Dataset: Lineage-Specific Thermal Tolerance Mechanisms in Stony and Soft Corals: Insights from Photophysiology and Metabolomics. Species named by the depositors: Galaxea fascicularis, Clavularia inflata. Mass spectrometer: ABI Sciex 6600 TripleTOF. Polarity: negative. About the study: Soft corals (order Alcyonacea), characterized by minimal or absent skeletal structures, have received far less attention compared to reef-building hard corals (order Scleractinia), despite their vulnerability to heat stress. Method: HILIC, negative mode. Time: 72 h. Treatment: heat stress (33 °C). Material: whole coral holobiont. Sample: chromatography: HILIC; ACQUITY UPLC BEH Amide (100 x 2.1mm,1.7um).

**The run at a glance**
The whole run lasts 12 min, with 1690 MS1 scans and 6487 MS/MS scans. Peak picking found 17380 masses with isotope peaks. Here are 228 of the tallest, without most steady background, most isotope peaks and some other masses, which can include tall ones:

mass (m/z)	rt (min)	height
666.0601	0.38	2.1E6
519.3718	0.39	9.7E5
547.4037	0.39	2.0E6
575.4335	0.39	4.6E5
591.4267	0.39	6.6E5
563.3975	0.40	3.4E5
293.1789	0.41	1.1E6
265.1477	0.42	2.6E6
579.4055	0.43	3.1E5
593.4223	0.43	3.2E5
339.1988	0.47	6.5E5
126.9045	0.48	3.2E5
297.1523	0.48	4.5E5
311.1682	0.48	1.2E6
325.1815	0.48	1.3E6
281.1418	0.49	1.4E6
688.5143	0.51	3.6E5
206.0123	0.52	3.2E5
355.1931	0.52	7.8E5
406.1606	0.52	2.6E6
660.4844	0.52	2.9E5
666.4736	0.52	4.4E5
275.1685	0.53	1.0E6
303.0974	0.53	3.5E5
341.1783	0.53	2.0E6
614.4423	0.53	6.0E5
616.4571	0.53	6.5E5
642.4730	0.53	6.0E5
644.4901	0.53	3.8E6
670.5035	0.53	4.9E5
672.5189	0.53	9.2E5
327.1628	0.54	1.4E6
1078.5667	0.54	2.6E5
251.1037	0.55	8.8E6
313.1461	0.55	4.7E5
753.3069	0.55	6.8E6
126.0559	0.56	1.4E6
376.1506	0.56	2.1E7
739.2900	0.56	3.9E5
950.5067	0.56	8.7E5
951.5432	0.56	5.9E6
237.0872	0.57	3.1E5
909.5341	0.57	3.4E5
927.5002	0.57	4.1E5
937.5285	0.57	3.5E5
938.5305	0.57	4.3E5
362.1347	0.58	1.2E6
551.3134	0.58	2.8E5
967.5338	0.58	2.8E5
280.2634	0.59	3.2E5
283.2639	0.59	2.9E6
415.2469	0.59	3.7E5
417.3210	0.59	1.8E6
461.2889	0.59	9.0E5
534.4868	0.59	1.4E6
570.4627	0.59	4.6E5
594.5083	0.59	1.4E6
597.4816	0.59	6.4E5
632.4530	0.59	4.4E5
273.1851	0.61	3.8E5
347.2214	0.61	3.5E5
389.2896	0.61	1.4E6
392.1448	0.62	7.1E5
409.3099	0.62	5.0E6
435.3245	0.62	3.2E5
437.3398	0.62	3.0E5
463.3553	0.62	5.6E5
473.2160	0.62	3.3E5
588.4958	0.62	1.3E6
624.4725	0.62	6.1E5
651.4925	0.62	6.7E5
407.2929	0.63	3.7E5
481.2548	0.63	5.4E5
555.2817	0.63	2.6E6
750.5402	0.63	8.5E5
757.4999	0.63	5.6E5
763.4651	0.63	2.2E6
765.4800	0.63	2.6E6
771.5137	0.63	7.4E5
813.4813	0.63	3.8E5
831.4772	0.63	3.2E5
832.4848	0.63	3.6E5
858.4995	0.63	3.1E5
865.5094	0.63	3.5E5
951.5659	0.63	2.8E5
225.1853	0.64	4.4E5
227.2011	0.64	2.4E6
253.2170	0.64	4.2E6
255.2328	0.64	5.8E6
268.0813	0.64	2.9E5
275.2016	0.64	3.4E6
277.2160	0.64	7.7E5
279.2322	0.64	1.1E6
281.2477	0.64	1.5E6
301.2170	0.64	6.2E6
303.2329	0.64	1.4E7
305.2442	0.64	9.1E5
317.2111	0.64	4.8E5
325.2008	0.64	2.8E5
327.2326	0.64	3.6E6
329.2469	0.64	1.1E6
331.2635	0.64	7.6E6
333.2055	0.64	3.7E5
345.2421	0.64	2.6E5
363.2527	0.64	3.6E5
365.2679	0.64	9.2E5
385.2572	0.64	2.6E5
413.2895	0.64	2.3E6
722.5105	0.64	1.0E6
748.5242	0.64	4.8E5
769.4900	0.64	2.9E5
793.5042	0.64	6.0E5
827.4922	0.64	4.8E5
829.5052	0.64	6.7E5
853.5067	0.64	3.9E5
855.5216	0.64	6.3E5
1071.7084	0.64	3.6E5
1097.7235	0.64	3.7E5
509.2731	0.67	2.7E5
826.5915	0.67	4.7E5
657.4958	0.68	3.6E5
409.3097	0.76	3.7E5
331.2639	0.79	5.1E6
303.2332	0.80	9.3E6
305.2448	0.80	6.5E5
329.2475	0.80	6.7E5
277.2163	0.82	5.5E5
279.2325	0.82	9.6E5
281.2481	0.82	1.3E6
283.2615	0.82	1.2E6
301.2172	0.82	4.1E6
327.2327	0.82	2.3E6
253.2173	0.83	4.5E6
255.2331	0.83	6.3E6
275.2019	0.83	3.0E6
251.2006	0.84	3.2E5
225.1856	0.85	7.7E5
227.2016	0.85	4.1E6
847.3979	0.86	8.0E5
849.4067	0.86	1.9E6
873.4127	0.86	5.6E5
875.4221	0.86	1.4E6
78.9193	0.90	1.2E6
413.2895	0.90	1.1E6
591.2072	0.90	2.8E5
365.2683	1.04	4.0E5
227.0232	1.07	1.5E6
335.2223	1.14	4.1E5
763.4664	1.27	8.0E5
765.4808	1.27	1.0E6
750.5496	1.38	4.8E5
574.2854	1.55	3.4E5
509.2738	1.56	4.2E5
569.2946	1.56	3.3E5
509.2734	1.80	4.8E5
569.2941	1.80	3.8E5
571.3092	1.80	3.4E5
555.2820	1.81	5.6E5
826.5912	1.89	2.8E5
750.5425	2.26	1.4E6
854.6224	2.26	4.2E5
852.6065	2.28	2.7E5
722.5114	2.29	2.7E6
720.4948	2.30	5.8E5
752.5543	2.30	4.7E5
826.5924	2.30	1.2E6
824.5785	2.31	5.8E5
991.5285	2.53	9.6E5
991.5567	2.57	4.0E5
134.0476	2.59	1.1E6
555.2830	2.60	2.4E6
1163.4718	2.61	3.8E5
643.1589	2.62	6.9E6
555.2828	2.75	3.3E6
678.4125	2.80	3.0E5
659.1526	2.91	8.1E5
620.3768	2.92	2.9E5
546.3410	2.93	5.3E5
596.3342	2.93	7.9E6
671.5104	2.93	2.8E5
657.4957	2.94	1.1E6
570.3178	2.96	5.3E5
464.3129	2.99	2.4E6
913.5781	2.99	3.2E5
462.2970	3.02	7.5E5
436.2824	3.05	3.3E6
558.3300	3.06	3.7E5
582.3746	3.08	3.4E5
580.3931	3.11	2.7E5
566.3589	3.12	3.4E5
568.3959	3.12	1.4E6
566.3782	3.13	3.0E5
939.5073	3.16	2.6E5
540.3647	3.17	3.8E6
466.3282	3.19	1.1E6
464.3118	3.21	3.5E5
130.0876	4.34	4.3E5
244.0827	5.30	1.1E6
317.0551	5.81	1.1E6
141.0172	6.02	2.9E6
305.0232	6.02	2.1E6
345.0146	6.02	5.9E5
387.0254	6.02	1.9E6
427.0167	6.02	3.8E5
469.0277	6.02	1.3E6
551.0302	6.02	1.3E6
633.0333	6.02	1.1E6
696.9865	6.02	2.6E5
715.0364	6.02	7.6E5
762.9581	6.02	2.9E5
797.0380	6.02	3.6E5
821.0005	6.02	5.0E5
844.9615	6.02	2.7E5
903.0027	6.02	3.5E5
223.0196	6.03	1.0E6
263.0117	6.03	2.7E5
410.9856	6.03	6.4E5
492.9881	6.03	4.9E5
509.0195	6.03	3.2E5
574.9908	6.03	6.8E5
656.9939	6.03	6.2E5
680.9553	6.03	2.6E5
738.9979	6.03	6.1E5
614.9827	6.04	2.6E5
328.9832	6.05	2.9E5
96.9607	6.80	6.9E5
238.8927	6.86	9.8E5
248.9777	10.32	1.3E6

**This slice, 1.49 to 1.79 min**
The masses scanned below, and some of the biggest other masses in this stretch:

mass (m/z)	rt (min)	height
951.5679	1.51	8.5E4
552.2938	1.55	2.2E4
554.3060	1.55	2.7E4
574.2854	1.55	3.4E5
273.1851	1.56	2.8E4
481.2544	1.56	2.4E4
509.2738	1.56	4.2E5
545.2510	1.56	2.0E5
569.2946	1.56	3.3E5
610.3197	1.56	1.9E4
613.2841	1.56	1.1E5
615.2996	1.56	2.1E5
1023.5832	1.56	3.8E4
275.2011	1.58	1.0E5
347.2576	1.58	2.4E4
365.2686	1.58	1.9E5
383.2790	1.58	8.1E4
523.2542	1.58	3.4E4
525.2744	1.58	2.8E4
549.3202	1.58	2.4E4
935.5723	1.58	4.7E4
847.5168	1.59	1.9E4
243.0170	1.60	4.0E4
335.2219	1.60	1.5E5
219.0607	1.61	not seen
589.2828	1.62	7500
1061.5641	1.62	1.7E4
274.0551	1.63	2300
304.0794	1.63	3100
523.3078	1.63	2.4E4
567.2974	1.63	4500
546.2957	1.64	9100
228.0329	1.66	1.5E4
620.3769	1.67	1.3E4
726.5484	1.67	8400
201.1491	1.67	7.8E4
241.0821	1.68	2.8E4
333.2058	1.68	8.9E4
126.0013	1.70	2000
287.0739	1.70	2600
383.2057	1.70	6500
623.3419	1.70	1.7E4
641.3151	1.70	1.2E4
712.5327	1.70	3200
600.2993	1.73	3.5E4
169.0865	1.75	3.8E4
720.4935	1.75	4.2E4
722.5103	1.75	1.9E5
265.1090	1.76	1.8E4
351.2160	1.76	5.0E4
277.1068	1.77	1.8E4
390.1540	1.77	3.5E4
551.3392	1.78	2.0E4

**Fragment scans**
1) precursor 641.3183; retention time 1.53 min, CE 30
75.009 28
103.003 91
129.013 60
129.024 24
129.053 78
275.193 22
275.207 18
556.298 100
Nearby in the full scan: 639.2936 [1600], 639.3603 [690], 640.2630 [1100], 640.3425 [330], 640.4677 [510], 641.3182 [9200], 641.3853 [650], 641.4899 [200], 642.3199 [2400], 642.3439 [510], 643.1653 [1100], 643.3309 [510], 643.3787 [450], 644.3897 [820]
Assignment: By mass alone: 103.003 C3H3O4-, 75.009 C2H3O3-.

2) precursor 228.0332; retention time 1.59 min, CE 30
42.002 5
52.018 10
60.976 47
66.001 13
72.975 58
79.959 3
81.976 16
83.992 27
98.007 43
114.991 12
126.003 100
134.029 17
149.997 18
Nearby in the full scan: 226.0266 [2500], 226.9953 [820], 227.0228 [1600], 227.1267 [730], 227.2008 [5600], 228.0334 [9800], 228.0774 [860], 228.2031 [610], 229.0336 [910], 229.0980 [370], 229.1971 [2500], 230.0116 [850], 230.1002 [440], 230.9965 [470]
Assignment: Ion C9H10NO4S-, likely [M-H]- of C9H11NO4S; structure open.
Peak assignments: m/z 126.003 C5H4NOS- | m/z 98.007 C4H4NS- | m/z 83.992 C3H2NS- | m/z 81.976 C3NS- | m/z 72.975 C2HOS- | m/z 60.976 CHOS- | m/z 52.018 C3H2N-

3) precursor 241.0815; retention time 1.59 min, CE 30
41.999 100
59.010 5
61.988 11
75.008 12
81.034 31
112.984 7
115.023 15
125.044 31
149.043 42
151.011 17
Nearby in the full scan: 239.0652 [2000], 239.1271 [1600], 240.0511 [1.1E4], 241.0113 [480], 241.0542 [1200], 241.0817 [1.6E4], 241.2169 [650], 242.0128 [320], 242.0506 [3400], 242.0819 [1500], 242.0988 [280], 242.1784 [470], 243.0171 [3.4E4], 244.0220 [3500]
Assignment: The ion is C10H13N2O5-. This scan alone may not settle the call.
Peak assignments: m/z 149.043 C5H9O5- (C5H4N2 lost) | m/z 125.044 C3H9O5- | m/z 81.034 C5H5O- | m/z 75.008 C2H3O3- | m/z 41.999 CNO-

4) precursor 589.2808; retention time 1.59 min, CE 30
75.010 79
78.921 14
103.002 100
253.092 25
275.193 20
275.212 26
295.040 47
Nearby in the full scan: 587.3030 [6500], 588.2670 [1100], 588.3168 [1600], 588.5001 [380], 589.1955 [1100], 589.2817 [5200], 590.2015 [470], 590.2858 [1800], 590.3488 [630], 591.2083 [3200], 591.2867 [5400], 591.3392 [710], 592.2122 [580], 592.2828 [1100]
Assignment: By mass alone: 103.002 C3H3O4-, 75.010 C2H3O3-. Candidate ion formulas, none certain: C28H46O11P-, score 0.11.

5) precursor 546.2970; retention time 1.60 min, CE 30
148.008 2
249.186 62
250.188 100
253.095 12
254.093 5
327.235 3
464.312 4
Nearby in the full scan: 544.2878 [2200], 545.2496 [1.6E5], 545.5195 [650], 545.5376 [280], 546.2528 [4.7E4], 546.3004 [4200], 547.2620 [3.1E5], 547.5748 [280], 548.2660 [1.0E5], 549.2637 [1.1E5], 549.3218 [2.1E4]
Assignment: Candidate ion formulas, none certain: C30H45NO6P-, score 0.30. The spectrum may be mixed.

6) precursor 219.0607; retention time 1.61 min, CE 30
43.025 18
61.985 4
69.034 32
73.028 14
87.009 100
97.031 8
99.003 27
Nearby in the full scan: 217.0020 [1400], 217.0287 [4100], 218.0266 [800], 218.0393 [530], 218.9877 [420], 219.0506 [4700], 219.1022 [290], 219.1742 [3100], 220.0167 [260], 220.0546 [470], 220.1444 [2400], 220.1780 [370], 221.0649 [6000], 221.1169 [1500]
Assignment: By mass alone: 87.009 C3H3O3-, 73.028 C3H5O2-. Candidate ion formulas, none certain: C7H11N2O6-, score 0.23.

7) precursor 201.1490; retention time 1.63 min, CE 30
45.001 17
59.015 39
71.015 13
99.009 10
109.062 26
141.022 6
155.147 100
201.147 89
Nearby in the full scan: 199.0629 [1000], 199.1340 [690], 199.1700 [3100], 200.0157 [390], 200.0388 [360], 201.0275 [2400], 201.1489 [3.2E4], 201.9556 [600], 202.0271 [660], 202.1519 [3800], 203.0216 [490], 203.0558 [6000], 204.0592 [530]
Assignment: Ion formula probably C11H21O3-.

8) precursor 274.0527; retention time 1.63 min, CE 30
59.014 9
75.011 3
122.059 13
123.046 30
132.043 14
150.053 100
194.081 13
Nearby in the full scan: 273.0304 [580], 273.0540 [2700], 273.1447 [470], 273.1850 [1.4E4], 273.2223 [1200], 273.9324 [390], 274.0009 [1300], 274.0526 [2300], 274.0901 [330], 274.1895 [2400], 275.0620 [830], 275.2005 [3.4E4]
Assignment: By mass alone: 59.014 C2H3O2-. Candidate ion formulas, none certain: C10H12NO8-, score 0.43. The spectrum may be mixed.

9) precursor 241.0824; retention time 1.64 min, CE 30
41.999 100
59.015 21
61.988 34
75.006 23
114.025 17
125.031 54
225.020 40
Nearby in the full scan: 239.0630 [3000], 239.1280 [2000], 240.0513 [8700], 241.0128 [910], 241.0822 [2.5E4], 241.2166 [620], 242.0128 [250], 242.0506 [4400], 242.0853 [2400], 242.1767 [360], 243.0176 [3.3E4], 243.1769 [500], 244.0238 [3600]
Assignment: The ion is C10H13N2O5-.
Peak assignments: m/z 59.015 C2H3O2- | m/z 41.999 CNO-

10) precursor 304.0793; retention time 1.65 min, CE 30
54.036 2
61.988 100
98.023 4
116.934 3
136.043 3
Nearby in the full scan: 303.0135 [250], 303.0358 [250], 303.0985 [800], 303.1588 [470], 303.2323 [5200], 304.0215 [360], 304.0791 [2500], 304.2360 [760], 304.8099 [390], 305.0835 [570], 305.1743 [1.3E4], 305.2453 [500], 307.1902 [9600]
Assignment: Candidate ion formulas, none certain: C8H19NO9P-, score 0.35.

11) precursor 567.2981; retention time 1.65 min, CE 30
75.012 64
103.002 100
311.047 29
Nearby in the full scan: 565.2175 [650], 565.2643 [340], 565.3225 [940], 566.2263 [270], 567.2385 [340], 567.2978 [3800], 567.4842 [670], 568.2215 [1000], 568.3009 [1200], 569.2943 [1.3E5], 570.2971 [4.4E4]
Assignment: A weak lead: LPG 19:2, C25H47O9P, [M+HCOO]-. Another ion of the same compound would help confirm this.
Peak assignments: m/z 103.002 C3H3O4-

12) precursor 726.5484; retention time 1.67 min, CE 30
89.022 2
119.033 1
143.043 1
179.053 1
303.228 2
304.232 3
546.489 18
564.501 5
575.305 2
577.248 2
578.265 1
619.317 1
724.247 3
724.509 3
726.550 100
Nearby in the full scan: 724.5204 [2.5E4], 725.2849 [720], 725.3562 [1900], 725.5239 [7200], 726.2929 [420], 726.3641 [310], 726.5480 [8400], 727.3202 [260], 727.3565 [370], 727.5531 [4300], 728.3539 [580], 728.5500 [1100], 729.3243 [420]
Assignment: Ion C41H76NO9-, likely [M-H]- of C41H77NO9; structure open. This scan alone may not settle the call.
Peak assignments: m/z 726.550 C41H76NO9- precursor | m/z 564.501 C35H66NO4- | m/z 546.489 C35H64NO3-

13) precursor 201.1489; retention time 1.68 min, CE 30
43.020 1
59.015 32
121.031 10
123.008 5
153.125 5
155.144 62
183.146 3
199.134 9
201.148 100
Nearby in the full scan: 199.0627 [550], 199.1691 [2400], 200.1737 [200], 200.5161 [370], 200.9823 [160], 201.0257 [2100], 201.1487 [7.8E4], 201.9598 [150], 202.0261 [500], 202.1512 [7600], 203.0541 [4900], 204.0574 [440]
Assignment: The ion is C11H21O3-.
Peak assignments: m/z 201.148 C11H21O3- precursor | m/z 155.144 C10H19O- (CH2O2 lost) | m/z 59.015 C2H3O2-

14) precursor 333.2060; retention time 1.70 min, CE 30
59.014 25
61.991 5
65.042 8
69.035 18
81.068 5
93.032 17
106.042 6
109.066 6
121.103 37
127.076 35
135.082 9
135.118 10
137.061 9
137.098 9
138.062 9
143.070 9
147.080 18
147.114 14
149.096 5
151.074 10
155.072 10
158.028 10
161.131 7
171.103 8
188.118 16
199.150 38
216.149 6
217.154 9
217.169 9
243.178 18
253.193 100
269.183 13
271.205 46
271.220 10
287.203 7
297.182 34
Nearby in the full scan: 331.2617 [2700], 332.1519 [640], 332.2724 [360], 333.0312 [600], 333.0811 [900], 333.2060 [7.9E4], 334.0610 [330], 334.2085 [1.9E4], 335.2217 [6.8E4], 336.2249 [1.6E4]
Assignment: The ion is C20H29O4-.
Peak assignments: m/z 297.182 C20H25O2- (2 H2O lost) | m/z 287.203 C19H27O2- (CH2O2 lost) | m/z 271.205 C19H27O- (CH2O3 lost) | m/z 243.178 C17H23O- (C3H6O3 lost) | m/z 199.150 C15H19- | m/z 171.103 C9H15O3- | m/z 155.072 C8H11O3- | m/z 149.096 C10H13O- | m/z 147.080 C10H11O- | m/z 143.070 C7H11O3- | m/z 137.098 C9H13O- | m/z 137.061 C8H9O2- | m/z 135.118 C10H15- | m/z 135.082 C9H11O- | m/z 127.076 C7H11O2- | m/z 121.103 C9H13- | m/z 109.066 C7H9O- | m/z 69.035 C4H5O- | m/z 59.014 C2H3O2-

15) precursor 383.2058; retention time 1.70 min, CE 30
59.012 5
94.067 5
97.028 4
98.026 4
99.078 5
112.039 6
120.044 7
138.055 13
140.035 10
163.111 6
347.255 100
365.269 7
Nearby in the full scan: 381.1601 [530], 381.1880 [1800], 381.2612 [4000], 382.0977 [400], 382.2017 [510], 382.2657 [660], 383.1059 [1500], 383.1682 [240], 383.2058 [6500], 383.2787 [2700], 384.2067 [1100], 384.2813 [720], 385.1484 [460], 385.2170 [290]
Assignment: Ion formula probably C20H31O7-. Another ion of the same compound would help confirm this. Some main peaks are unassigned, so the spectrum may be mixed.

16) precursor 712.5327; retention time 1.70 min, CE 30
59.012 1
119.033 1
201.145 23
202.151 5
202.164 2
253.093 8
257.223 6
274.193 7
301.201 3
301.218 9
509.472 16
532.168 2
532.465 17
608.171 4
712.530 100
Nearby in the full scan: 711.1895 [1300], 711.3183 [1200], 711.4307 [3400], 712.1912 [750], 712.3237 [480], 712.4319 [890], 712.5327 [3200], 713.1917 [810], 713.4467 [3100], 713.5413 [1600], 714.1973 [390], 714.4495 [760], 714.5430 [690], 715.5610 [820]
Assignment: Ion formula probably C40H74NO9-. This scan alone may not settle the call.

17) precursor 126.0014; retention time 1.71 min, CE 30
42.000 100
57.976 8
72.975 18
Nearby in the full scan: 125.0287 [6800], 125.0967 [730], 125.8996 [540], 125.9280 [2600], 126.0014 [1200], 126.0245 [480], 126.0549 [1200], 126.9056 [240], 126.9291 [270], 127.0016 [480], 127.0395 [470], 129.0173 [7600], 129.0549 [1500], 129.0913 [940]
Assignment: Elutes with scan 2, whose fragments include this mass, so it may be a piece broken off in the ion source. Going by this scan only: Ion formula probably C5H4NOS-. Some main peaks are unassigned, so the spectrum may be mixed. The spectrum may be mixed.

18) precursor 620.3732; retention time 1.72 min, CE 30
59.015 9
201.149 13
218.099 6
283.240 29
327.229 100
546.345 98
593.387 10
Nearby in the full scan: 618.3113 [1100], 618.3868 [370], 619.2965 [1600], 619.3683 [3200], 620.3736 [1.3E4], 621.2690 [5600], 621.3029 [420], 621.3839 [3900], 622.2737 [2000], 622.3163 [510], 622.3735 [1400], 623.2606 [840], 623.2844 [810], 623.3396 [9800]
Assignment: By mass alone: 59.015 C2H3O2-. Candidate ion formulas, none certain: C41H50NO4-, score 0.24.

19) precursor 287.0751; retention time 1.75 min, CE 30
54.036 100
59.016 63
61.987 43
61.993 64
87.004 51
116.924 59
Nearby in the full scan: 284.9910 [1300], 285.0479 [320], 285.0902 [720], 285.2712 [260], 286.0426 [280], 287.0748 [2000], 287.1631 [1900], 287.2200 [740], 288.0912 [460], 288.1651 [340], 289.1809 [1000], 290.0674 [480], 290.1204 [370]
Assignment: The ion is C12H15O8-. This scan alone may not settle the call. Some main peaks are unassigned, so the spectrum may be mixed. The spectrum may be mixed.

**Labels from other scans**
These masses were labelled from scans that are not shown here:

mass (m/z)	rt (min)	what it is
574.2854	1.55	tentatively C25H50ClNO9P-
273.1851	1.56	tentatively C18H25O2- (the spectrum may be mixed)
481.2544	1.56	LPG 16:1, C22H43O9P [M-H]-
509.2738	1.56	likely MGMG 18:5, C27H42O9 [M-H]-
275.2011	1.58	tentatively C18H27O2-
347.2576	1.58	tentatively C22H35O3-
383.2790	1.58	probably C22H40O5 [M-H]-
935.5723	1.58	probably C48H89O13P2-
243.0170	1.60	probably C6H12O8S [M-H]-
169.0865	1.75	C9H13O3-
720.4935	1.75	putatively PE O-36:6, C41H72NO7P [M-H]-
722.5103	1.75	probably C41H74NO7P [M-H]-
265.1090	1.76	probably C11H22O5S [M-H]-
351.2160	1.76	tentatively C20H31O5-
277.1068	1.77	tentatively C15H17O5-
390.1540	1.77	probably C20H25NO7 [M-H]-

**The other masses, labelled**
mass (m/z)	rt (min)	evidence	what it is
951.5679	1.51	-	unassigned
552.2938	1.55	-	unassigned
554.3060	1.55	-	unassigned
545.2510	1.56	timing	probably [M+Cl]- of the molecule that gives 509.2738 (likely MGMG 18:5)
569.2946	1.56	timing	probably [M+CH3COO]- of the molecule that gives 509.2738 (likely MGMG 18:5)
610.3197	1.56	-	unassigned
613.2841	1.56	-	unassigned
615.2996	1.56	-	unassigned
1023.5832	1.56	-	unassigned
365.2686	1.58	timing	probably [M-H-H2O]- of the molecule that gives 383.2790 (C22H40O5)
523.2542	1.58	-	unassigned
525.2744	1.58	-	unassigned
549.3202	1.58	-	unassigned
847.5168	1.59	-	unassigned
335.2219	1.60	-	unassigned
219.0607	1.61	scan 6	unassigned
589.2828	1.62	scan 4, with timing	probably [M-H+HCOONa]- of the molecule that gives 567.2974 (tentatively LPG 19:2)
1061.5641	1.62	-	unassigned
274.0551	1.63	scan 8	unassigned
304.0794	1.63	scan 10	unassigned
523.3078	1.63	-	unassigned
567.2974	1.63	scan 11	tentatively LPG 19:2, C25H47O9P [M+HCOO]-
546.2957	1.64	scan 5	unassigned
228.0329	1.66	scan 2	probably C9H11NO4S [M-H]-
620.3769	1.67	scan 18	unassigned
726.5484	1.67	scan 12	probably C41H77NO9 [M-H]-
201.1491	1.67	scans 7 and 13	tentatively C11H21O3-
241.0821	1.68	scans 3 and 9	probably C10H13N2O5-
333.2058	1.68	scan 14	C20H29O4-
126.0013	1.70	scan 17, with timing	C5H4NOS-, probably an in-source fragment of the molecule that gives 228.0329 (C9H11NO4S)
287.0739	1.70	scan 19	probably C12H15O8- (the spectrum may be mixed)
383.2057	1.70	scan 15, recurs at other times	tentatively C20H31O7- (the spectrum may be mixed) (perhaps background, or a peak's tail)
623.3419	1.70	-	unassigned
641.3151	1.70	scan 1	unassigned
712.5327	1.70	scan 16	tentatively C40H74NO9-
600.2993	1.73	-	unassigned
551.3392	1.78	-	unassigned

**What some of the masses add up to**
- At 1.56 min, 3 masses probably come from one molecule, likely MGMG 18:5 (C27H42O9): 509.2738 [M-H]-, 569.2946 [M+CH3COO]- and 545.2510 [M+Cl]-.
- At 1.58 min, 2 masses probably come from one molecule, C22H40O5: 383.2790 [M-H]- and 365.2686 [M-H-H2O]-.
- At 1.63 min, 2 masses probably come from one molecule, tentatively LPG 19:2 (C25H47O9P): 567.2974 [M+HCOO]- and 589.2828 [M-H+HCOONa]-.
- At 1.66 min, 2 masses probably come from one molecule, C9H11NO4S: 228.0329 [M-H]- and 126.0013 fragment.